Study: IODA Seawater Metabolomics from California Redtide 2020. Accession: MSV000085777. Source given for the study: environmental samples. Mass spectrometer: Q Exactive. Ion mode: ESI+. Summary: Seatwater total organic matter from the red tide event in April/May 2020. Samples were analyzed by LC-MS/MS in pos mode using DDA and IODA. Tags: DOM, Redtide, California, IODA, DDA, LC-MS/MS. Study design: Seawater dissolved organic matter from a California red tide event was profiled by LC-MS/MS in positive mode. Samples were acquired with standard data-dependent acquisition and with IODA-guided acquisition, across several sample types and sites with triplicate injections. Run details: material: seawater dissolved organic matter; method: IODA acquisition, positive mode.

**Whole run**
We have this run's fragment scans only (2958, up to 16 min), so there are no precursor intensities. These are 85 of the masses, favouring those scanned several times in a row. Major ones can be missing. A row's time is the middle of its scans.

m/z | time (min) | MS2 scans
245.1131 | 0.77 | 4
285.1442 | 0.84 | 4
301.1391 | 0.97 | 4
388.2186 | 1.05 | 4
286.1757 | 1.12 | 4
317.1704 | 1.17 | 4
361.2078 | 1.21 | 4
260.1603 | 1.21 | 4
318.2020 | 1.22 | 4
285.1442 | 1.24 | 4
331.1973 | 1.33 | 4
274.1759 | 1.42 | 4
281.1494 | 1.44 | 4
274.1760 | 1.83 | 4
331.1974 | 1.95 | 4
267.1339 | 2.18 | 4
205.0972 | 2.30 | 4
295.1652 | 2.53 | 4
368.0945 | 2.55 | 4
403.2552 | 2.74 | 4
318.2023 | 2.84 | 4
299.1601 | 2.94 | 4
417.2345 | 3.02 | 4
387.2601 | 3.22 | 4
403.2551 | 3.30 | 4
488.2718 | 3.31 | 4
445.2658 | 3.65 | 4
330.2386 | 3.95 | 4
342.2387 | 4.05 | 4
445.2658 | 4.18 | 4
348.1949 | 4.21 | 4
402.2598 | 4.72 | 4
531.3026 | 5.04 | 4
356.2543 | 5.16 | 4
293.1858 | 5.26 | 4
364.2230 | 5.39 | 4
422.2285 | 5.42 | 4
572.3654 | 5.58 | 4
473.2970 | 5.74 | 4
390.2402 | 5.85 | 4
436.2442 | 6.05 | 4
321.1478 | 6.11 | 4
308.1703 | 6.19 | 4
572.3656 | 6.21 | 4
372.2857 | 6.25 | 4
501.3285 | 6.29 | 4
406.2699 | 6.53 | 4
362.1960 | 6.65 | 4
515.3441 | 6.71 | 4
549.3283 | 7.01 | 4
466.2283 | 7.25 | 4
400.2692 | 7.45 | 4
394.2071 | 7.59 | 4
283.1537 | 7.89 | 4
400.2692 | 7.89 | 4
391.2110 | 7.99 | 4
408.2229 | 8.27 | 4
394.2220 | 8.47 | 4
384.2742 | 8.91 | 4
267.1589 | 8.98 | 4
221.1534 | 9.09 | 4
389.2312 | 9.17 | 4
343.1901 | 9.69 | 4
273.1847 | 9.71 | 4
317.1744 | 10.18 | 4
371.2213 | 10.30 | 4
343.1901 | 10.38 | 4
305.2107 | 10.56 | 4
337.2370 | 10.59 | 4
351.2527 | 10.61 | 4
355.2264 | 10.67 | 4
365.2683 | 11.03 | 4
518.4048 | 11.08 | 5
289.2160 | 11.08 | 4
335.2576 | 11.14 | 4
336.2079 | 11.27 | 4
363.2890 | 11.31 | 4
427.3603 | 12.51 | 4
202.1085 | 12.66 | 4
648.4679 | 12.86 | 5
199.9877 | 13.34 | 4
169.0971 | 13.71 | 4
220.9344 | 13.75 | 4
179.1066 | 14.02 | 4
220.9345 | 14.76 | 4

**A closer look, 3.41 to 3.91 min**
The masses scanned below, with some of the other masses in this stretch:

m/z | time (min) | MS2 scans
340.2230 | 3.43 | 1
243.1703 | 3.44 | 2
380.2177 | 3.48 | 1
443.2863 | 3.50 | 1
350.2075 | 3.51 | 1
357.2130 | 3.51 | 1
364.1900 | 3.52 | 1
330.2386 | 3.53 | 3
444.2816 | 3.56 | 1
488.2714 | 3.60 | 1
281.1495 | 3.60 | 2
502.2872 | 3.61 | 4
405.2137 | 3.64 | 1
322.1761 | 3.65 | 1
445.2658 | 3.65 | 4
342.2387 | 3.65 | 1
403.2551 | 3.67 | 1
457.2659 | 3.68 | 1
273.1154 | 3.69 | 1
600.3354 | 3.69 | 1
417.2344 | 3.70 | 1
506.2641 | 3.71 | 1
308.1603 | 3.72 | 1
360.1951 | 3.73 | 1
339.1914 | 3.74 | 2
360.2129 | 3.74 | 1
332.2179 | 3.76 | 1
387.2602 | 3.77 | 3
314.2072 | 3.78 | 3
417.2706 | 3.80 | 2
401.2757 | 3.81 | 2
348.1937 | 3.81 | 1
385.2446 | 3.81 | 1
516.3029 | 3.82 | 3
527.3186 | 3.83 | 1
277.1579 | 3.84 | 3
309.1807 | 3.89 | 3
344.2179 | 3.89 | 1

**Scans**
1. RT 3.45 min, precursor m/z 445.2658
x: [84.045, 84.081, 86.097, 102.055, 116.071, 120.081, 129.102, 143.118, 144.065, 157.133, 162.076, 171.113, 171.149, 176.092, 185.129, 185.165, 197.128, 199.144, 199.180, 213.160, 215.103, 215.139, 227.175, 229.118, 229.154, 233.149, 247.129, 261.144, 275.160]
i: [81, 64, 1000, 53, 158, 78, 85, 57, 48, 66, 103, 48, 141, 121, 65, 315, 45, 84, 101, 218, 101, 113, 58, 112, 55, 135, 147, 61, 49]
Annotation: Likely formula C20H36N4O7 ([M+H]+, ion C20H37N4O7+). Confidence 0.81.
Peaks: 275.160: C12H23N2O5+; 261.144: C11H21N2O5+; 247.129: C10H19N2O5+; 233.149: C10H21N2O4+; 229.118: C10H17N2O4+; 227.175: C12H23N2O2+; 215.139: C10H19N2O3+; 215.103: C9H15N2O4+; 213.160: C11H21N2O2+; 199.180: C11H23N2O+; 199.144: C10H19N2O2+; 197.128: C10H17N2O2+; 185.165: C10H21N2O+; 185.129: C9H17N2O2+; 176.092: C7H14NO4+; 171.149: C9H19N2O+; 171.113: C8H15N2O2+; 162.076: C6H12NO4+; 157.133: C8H17N2O+; 144.065: C6H10NO3+; 143.118: C7H15N2O+; 129.102: C6H13N2O+; 120.081: C8H10N+; 116.071: C5H10NO2+; 102.055: C4H8NO2+; 86.097: C5H12N+; 84.081: C5H10N+; 84.045: C4H6NO+

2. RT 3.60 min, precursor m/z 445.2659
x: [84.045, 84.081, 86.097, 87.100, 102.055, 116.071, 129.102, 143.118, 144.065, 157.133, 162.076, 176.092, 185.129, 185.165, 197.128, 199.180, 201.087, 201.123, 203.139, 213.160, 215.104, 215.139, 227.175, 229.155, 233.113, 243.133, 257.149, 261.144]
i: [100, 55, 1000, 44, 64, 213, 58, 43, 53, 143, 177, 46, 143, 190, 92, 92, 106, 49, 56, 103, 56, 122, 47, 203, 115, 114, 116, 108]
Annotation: Likely formula C20H36N4O7 ([M+H]+, ion C20H37N4O7+). Confidence 0.81.
Peaks: 261.144: C11H21N2O5+; 257.149: C12H21N2O4+; 233.113: C9H17N2O5+; 229.155: C11H21N2O3+; 227.175: C12H23N2O2+; 215.139: C10H19N2O3+; 215.104: C9H15N2O4+; 213.160: C11H21N2O2+; 203.139: C9H19N2O3+; 201.123: C9H17N2O3+; 201.087: C8H13N2O4+; 199.180: C11H23N2O+; 197.128: C10H17N2O2+; 185.165: C10H21N2O+; 185.129: C9H17N2O2+; 176.092: C7H14NO4+; 162.076: C6H12NO4+; 157.133: C8H17N2O+; 144.065: C6H10NO3+; 143.118: C7H15N2O+; 129.102: C6H13N2O+; 116.071: C5H10NO2+; 102.055: C4H8NO2+; 86.097: C5H12N+; 84.081: C5H10N+; 84.045: C4H6NO+

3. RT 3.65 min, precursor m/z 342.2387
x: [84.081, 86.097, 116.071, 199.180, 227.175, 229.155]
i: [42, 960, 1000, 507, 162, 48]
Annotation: [M+H]+ of C17H31N3O4; a weak lead is Ile-Ile-Pro, CCC(C)C(N)C(=O)NC(C(=O)N1CCCC1C(=O)O)C(C)CC or something close to it. Confidence 0.52. Likely class: Carboxylic acids and derivatives.
Ranked candidates for C17H31N3O4 [M+H]+: Ile-Ile-Pro, CCC(C)C(N)C(=O)NC(C(=O)N1CCCC1C(=O)O)C(C)CC, p=0.25; Ile-Leu-Pro, CCC(C)C(N)C(=O)NC(CC(C)C)C(=O)N1CCCC1C(=O)O, p=0.08; Leu-Ile-Pro, CCC(C)C(NC(=O)C(N)CC(C)C)C(=O)N1CCCC1C(=O)O, p=0.05; Leu-Leu-Pro, CC(C)CC(N)C(=O)NC(CC(C)C)C(=O)N1CCCC1C(=O)O, p=0.05; none of these, p=0.57
Peaks: 229.155: C11H21N2O3+; 227.175: C12H23N2O2+; 199.180: C11H23N2O+; 116.071: C5H10NO2+; 86.097: C5H12N+; 84.081: C5H10N+

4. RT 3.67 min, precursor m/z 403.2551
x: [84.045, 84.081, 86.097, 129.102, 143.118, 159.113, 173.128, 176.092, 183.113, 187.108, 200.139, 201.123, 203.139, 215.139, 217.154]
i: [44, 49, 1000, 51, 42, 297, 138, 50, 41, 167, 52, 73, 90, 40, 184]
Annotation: Likely formula C18H34N4O6 ([M+H]+, ion C18H35N4O6+). Confidence 0.81.
Peaks: 217.154: C10H21N2O3+; 215.139: C10H19N2O3+; 203.139: C9H19N2O3+; 201.123: C9H17N2O3+; 200.139: C9H18N3O2+; 187.108: C8H15N2O3+; 183.113: C9H15N2O2+; 176.092: C7H14NO4+; 173.128: C8H17N2O2+; 159.113: C7H15N2O2+; 143.118: C7H15N2O+; 129.102: C6H13N2O+; 86.097: C5H12N+; 84.081: C5H10N+; 84.045: C4H6NO+

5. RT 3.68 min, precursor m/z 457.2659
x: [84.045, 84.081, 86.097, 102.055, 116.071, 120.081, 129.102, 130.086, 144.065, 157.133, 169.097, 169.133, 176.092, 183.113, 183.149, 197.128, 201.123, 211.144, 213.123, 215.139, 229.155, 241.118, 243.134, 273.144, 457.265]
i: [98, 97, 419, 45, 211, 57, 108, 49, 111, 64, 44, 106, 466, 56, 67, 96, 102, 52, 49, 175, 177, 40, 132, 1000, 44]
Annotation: Low-mass fragments fit 169.133 C9H17N2O+, 157.133 C8H17N2O+, 144.065 C6H10NO3+, 129.102 C6H13N2O+, 120.081 C8H10N+, 116.071 C5H10NO2+, 86.097 C5H12N+, 84.081 C5H10N+, 84.045 C4H6NO+. Commonly read as 86.097 (leucine or isoleucine immonium), though other structures fit. Formula: undetermined. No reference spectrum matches.

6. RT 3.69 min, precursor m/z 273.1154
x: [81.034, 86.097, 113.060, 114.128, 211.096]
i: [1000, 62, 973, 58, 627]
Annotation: Low-mass fragments fit 113.060 C6H9O2+, 81.034 C5H5O+. Candidate ion formulas, none certain: C13H21O4S+ 0.39. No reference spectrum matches.

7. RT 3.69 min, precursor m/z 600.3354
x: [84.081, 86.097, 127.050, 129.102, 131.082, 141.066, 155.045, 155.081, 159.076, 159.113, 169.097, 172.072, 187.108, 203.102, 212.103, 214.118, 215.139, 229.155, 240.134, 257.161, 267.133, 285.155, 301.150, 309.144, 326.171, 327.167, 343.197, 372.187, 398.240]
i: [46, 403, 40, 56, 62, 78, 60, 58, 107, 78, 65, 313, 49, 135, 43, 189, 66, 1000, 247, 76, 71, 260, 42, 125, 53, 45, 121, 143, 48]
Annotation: Likely formula C26H45N7O9 ([M+H]+, ion C26H46N7O9+). Confidence 0.82.
Peaks: 372.187: C15H26N5O6+; 327.167: C14H23N4O5+; 326.171: C15H24N3O5+; 309.144: C15H21N2O5+; 267.133: C13H19N2O4+; 257.161: C11H21N4O3+; 240.134: C11H18N3O3+; 229.155: C11H21N2O3+; 215.139: C10H19N2O3+; 214.118: C9H16N3O3+; 212.103: C9H14N3O3+; 203.102: C8H15N2O4+; 187.108: C8H15N2O3+; 172.072: C6H10N3O3+; 169.097: C8H13N2O2+; 159.113: C7H15N2O2+; 159.076: C6H11N2O3+; 155.081: C7H11N2O2+; 155.045: C6H7N2O3+; 141.066: C6H9N2O2+; 131.082: C5H11N2O2+; 129.102: C6H13N2O+; 127.050: C5H7N2O2+; 86.097: C5H12N+; 84.081: C5H10N+

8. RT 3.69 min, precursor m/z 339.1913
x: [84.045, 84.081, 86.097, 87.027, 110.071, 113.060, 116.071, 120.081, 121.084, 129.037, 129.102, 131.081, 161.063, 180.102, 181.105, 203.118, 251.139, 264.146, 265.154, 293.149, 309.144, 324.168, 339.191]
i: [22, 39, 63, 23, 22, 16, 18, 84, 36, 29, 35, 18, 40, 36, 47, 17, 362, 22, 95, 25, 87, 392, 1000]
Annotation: Best ion formula, uncertain: C17H27N2O5+. Confidence 0.79.
Peaks: 339.191: C17H27N2O5+ precursor; 324.168: C16H24N2O5+•; 309.144: C15H21N2O5+ (C2H6 lost); 293.149: C15H21N2O4+ (C2H6O lost); 265.154: C14H21N2O3+ (C3H6O2 lost); 251.139: C13H19N2O3+ (C4H8O2 lost); 203.118: C12H15N2O+; 180.102: C10H14NO2+; 131.081: C5H11N2O2+; 129.102: C6H13N2O+; 120.081: C8H10N+; 116.071: C5H10NO2+; 113.060: C6H9O2+; 86.097: C5H12N+; 84.081: C5H10N+; 84.045: C4H6NO+

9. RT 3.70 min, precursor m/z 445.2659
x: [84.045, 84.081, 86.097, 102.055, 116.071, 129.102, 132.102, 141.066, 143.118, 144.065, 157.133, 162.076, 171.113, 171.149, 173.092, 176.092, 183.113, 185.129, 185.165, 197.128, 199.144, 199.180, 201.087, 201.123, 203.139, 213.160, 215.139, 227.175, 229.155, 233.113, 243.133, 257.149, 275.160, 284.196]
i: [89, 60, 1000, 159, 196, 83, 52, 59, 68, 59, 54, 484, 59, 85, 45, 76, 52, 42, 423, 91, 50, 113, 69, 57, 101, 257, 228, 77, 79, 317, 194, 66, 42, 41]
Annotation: Likely formula C20H36N4O7 ([M+H]+, ion C20H37N4O7+). A better scan would help confirm this. Confidence 0.93.
Peaks: 284.196: C14H26N3O3+; 275.160: C12H23N2O5+; 257.149: C12H21N2O4+; 243.133: C11H19N2O4+; 233.113: C9H17N2O5+; 229.155: C11H21N2O3+; 227.175: C12H23N2O2+; 215.139: C10H19N2O3+; 213.160: C11H21N2O2+; 203.139: C9H19N2O3+; 201.123: C9H17N2O3+; 201.087: C8H13N2O4+; 199.180: C11H23N2O+; 199.144: C10H19N2O2+; 197.128: C10H17N2O2+; 185.165: C10H21N2O+; 185.129: C9H17N2O2+; 183.113: C9H15N2O2+; 176.092: C7H14NO4+; 173.092: C7H13N2O3+; 171.149: C9H19N2O+; 171.113: C8H15N2O2+; 162.076: C6H12NO4+; 157.133: C8H17N2O+; 144.065: C6H10NO3+; 143.118: C7H15N2O+; 141.066: C6H9N2O2+; 132.102: C6H14NO2+; 129.102: C6H13N2O+; 116.071: C5H10NO2+; 102.055: C4H8NO2+; 86.097: C5H12N+; 84.081: C5H10N+; 84.045: C4H6NO+

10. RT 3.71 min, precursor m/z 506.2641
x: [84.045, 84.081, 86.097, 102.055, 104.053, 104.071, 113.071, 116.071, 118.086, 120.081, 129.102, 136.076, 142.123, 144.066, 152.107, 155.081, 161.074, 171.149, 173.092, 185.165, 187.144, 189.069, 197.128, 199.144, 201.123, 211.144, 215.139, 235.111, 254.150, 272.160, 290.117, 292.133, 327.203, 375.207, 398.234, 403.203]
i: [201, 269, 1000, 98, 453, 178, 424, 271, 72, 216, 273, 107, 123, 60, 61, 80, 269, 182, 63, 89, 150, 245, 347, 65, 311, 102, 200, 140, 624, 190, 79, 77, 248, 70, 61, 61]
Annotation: Low-mass fragments fit 173.092 C7H13N2O3+, 171.149 C9H19N2O+, 155.081 C7H11N2O2+, 152.107 C9H14NO+, 144.066 C6H10NO3+, 142.123 C8H16NO+, 136.076 C8H10NO+, 129.102 C6H13N2O+, 120.081 C8H10N+, 118.086 C5H12NO2+, 116.071 C5H10NO2+, 113.071 C5H9N2O+, 104.071 C4H10NO2+, 102.055 C4H8NO2+, 86.097 C5H12N+, 84.081 C5H10N+, 84.045 C4H6NO+. Commonly read as 120.081 (phenylalanine immonium), 86.097 (leucine or isoleucine immonium), 84.081 (lysine or pipecolate immonium), though other structures fit. Formula: undetermined. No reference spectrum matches.

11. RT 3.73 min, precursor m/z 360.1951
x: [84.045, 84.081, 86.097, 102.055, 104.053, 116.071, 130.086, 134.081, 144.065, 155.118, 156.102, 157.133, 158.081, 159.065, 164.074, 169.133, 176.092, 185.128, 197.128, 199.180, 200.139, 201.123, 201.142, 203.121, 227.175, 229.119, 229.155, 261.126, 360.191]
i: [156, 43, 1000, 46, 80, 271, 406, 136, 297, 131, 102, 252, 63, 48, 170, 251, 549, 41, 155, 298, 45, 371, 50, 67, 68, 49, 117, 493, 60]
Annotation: Best ion formula, uncertain: C16H30N3O4S+. The call may need more than this one scan. Confidence 0.70.
Peaks: 261.126: C11H21N2O3S+ (C5H9NO lost); 229.155: C11H21N2O3+; 229.119: C10H17N2O4+; 227.175: C12H23N2O2+; 203.121: C9H19N2OS+; 201.142: C10H21N2S+; 201.123: C9H17N2O3+; 200.139: C9H18N3O2+; 199.180: C11H23N2O+; 197.128: C10H17N2O2+; 185.128: C9H17N2O2+; 176.092: C7H14NO4+; 169.133: C9H17N2O+; 164.074: C6H14NO2S+; 159.065: C7H11O4+; 158.081: C7H12NO3+; 157.133: C8H17N2O+; 156.102: C8H14NO2+; 155.118: C8H15N2O+; 144.065: C6H10NO3+; 134.081: C5H12NO3+; 130.086: C6H12NO2+; 116.071: C5H10NO2+; 104.053: C4H10NS+; 102.055: C4H8NO2+; 86.097: C5H12N+; 84.081: C5H10N+; 84.045: C4H6NO+

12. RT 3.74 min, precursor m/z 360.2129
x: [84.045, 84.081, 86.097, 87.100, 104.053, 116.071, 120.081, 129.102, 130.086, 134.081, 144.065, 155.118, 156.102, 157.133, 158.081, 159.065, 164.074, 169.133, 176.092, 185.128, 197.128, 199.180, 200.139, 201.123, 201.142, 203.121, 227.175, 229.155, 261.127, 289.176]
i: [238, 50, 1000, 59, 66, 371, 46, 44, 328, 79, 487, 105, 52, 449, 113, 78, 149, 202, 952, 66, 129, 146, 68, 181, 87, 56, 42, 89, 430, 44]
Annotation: Likely formula C16H29N3O6 ([M+H]+, ion C16H30N3O6+). Confidence 0.91.
Peaks: 289.176: C13H25N2O5+ (C3H5NO lost); 229.155: C11H21N2O3+; 227.175: C12H23N2O2+; 201.123: C9H17N2O3+; 200.139: C9H18N3O2+; 199.180: C11H23N2O+; 197.128: C10H17N2O2+; 185.128: C9H17N2O2+; 176.092: C7H14NO4+; 169.133: C9H17N2O+; 159.065: C7H11O4+; 158.081: C7H12NO3+; 157.133: C8H17N2O+; 156.102: C8H14NO2+; 155.118: C8H15N2O+; 144.065: C6H10NO3+; 134.081: C5H12NO3+; 130.086: C6H12NO2+; 129.102: C6H13N2O+; 120.081: C8H10N+; 116.071: C5H10NO2+; 86.097: C5H12N+; 84.081: C5H10N+; 84.045: C4H6NO+

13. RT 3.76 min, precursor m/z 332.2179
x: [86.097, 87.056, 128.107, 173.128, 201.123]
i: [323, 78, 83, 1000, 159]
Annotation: Likely formula C15H29N3O5 ([M+H]+, ion C15H30N3O5+). Confidence 1.00. Likely class: Carboxylic acids and derivatives.
Ranked candidates for C15H29N3O5 [M+H]+: Ser-Ile-Ile, CCC(C)C(NC(=O)C(NC(=O)C(N)CO)C(C)CC)C(=O)O, p=0.16; Ser-Ile-Leu, CCC(C)C(NC(=O)C(N)CO)C(=O)NC(CC(C)C)C(=O)O, p=0.10; Ser-Leu-Leu, CC(C)CC(NC(=O)C(CC(C)C)NC(=O)C(N)CO)C(=O)O, p=0.04; Ser-Leu-Ile, CCC(C)C(NC(=O)C(CC(C)C)NC(=O)C(N)CO)C(=O)O, p=0.04; none of these, p=0.66
Peaks: 201.123: C9H17N2O3+; 173.128: C8H17N2O2+; 128.107: C7H14NO+; 87.056: C3H7N2O+; 86.097: C5H12N+

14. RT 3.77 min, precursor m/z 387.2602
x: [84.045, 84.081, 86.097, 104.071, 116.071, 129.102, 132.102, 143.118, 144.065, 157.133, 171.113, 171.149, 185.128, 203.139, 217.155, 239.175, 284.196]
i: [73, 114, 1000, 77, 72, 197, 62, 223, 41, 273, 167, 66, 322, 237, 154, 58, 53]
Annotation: Likely formula C18H34N4O5 ([M+H]+, ion C18H35N4O5+). Confidence 0.93.
Peaks: 284.196: C14H26N3O3+; 239.175: C13H23N2O2+; 217.155: C10H21N2O3+; 203.139: C9H19N2O3+; 185.128: C9H17N2O2+; 171.149: C9H19N2O+; 171.113: C8H15N2O2+; 157.133: C8H17N2O+; 144.065: C6H10NO3+; 143.118: C7H15N2O+; 132.102: C6H14NO2+; 129.102: C6H13N2O+; 116.071: C5H10NO2+; 104.071: C4H10NO2+; 86.097: C5H12N+; 84.081: C5H10N+; 84.045: C4H6NO+

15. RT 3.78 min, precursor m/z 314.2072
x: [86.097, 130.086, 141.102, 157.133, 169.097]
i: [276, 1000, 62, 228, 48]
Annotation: Likely formula C15H27N3O4 ([M+H]+, ion C15H28N3O4+). Confidence 0.98.
Peaks: 169.097: C8H13N2O2+; 157.133: C8H17N2O+; 141.102: C7H13N2O+; 130.086: C6H12NO2+; 86.097: C5H12N+

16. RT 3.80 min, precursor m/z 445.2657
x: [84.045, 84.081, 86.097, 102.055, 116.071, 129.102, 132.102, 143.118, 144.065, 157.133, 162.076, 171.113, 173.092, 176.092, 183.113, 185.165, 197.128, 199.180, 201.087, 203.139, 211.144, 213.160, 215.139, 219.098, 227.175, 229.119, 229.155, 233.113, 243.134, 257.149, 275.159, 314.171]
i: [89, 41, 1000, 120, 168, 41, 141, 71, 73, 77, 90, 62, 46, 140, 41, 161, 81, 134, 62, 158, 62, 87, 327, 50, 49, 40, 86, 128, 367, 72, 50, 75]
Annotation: Likely formula C20H36N4O7 ([M+H]+, ion C20H37N4O7+). Confidence 0.93.
Peaks: 314.171: C14H24N3O5+; 257.149: C12H21N2O4+; 243.134: C11H19N2O4+; 233.113: C9H17N2O5+; 229.155: C11H21N2O3+; 229.119: C10H17N2O4+; 227.175: C12H23N2O2+; 219.098: C8H15N2O5+; 215.139: C10H19N2O3+; 213.160: C11H21N2O2+; 211.144: C11H19N2O2+; 203.139: C9H19N2O3+; 201.087: C8H13N2O4+; 199.180: C11H23N2O+; 197.128: C10H17N2O2+; 185.165: C10H21N2O+; 183.113: C9H15N2O2+; 176.092: C7H14NO4+; 173.092: C7H13N2O3+; 171.113: C8H15N2O2+; 162.076: C6H12NO4+; 157.133: C8H17N2O+; 144.065: C6H10NO3+; 143.118: C7H15N2O+; 132.102: C6H14NO2+; 129.102: C6H13N2O+; 116.071: C5H10NO2+; 102.055: C4H8NO2+; 86.097: C5H12N+; 84.081: C5H10N+; 84.045: C4H6NO+

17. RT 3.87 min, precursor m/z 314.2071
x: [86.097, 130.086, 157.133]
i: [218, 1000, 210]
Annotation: Likely formula C15H27N3O4 ([M+H]+, ion C15H28N3O4+). Confidence 0.99.
Peaks: 157.133: C8H17N2O+; 130.086: C6H12NO2+; 86.097: C5H12N+

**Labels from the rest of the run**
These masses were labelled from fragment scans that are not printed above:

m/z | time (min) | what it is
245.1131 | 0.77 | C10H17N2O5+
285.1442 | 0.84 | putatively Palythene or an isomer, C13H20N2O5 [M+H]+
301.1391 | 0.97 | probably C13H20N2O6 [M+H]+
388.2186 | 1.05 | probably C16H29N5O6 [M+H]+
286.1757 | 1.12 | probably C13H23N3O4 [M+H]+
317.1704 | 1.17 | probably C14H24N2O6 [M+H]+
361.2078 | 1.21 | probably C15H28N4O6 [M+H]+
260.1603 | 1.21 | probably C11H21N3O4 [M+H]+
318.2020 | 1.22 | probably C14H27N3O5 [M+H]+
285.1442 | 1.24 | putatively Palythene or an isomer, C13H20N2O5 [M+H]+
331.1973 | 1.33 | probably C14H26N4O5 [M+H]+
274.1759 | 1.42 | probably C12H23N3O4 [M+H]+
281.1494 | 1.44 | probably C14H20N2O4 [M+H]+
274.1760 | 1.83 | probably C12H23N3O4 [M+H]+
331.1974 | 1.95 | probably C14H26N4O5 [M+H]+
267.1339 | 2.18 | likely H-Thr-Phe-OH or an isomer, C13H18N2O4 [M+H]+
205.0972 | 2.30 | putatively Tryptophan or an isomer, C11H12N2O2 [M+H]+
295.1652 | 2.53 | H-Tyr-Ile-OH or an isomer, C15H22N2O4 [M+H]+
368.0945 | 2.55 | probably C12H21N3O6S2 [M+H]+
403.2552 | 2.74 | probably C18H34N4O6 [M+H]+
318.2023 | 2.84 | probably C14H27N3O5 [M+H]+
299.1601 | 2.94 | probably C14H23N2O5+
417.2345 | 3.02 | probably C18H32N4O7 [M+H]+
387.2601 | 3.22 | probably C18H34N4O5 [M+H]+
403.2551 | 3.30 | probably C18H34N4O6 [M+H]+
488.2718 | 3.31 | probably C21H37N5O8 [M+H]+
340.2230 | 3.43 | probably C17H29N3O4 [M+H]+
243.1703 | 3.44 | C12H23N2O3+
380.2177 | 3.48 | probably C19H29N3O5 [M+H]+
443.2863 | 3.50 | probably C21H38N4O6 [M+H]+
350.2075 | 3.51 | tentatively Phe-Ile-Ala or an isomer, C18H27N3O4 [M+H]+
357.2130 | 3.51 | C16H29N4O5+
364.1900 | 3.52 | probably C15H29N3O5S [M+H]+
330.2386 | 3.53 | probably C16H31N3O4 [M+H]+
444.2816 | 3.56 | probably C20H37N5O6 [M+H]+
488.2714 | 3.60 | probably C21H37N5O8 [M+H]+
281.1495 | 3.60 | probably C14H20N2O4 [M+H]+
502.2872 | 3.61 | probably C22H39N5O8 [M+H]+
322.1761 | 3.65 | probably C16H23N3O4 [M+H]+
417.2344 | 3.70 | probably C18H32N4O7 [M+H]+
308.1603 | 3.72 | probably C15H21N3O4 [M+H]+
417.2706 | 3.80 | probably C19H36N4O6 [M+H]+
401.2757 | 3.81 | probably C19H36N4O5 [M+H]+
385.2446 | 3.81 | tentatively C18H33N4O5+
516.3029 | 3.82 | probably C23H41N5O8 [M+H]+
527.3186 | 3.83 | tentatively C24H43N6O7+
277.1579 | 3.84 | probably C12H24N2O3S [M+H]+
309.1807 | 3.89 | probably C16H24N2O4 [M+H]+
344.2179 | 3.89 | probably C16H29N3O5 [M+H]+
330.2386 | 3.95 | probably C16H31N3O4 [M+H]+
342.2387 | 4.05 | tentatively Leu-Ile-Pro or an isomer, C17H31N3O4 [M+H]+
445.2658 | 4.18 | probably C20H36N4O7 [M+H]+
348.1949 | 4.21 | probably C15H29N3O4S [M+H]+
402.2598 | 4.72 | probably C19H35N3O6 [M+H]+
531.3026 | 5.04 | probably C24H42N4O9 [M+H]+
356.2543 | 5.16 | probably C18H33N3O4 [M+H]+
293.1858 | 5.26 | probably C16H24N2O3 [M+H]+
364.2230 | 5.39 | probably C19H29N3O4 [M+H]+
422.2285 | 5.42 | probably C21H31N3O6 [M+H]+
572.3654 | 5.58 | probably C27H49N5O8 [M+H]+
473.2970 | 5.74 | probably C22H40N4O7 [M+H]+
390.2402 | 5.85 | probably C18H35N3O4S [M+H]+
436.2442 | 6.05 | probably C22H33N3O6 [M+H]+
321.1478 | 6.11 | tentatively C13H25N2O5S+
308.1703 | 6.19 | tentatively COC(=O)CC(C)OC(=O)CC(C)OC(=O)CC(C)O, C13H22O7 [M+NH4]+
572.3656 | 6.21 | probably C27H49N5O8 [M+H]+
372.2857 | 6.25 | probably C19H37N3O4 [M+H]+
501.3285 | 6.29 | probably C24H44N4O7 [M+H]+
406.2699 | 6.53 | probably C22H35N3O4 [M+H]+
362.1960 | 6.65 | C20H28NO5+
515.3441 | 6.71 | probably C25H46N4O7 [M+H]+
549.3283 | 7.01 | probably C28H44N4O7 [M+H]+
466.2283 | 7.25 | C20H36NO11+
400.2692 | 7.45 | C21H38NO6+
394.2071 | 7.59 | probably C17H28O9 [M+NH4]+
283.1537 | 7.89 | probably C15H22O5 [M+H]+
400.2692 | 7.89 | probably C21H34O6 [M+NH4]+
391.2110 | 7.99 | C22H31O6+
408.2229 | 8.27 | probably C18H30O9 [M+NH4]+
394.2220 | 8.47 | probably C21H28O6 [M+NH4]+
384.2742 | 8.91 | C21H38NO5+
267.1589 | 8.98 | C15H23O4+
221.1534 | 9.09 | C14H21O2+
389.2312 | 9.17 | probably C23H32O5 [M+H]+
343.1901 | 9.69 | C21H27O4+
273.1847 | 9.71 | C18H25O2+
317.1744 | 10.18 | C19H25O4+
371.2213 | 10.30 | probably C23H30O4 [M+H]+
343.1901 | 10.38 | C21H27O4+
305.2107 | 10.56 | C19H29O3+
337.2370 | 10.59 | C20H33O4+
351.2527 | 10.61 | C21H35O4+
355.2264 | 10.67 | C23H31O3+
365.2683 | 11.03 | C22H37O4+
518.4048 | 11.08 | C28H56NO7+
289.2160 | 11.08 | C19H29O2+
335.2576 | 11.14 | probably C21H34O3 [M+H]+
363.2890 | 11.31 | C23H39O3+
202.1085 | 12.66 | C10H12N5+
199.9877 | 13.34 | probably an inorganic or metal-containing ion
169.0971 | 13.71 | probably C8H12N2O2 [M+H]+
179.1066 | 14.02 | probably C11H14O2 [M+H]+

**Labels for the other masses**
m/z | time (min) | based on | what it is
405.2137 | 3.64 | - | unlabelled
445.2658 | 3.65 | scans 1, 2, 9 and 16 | probably C20H36N4O7 [M+H]+
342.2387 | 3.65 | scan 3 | tentatively Ile-Ile-Pro or an isomer, C17H31N3O4 [M+H]+
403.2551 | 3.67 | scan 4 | probably C18H34N4O6 [M+H]+
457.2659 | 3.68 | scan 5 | unlabelled
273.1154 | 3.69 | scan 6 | unlabelled
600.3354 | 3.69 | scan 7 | probably C26H45N7O9 [M+H]+
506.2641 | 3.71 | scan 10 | unlabelled
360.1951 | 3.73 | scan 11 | tentatively C16H30N3O4S+
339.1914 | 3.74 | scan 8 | tentatively C17H27N2O5+
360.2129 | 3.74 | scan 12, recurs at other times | probably C16H29N3O6 [M+H]+ (perhaps background, or a peak's tail)
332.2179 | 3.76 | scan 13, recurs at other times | probably C15H29N3O5 [M+H]+ (perhaps background, or a peak's tail)
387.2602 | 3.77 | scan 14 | probably C18H34N4O5 [M+H]+
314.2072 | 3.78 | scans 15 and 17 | probably C15H27N3O4 [M+H]+
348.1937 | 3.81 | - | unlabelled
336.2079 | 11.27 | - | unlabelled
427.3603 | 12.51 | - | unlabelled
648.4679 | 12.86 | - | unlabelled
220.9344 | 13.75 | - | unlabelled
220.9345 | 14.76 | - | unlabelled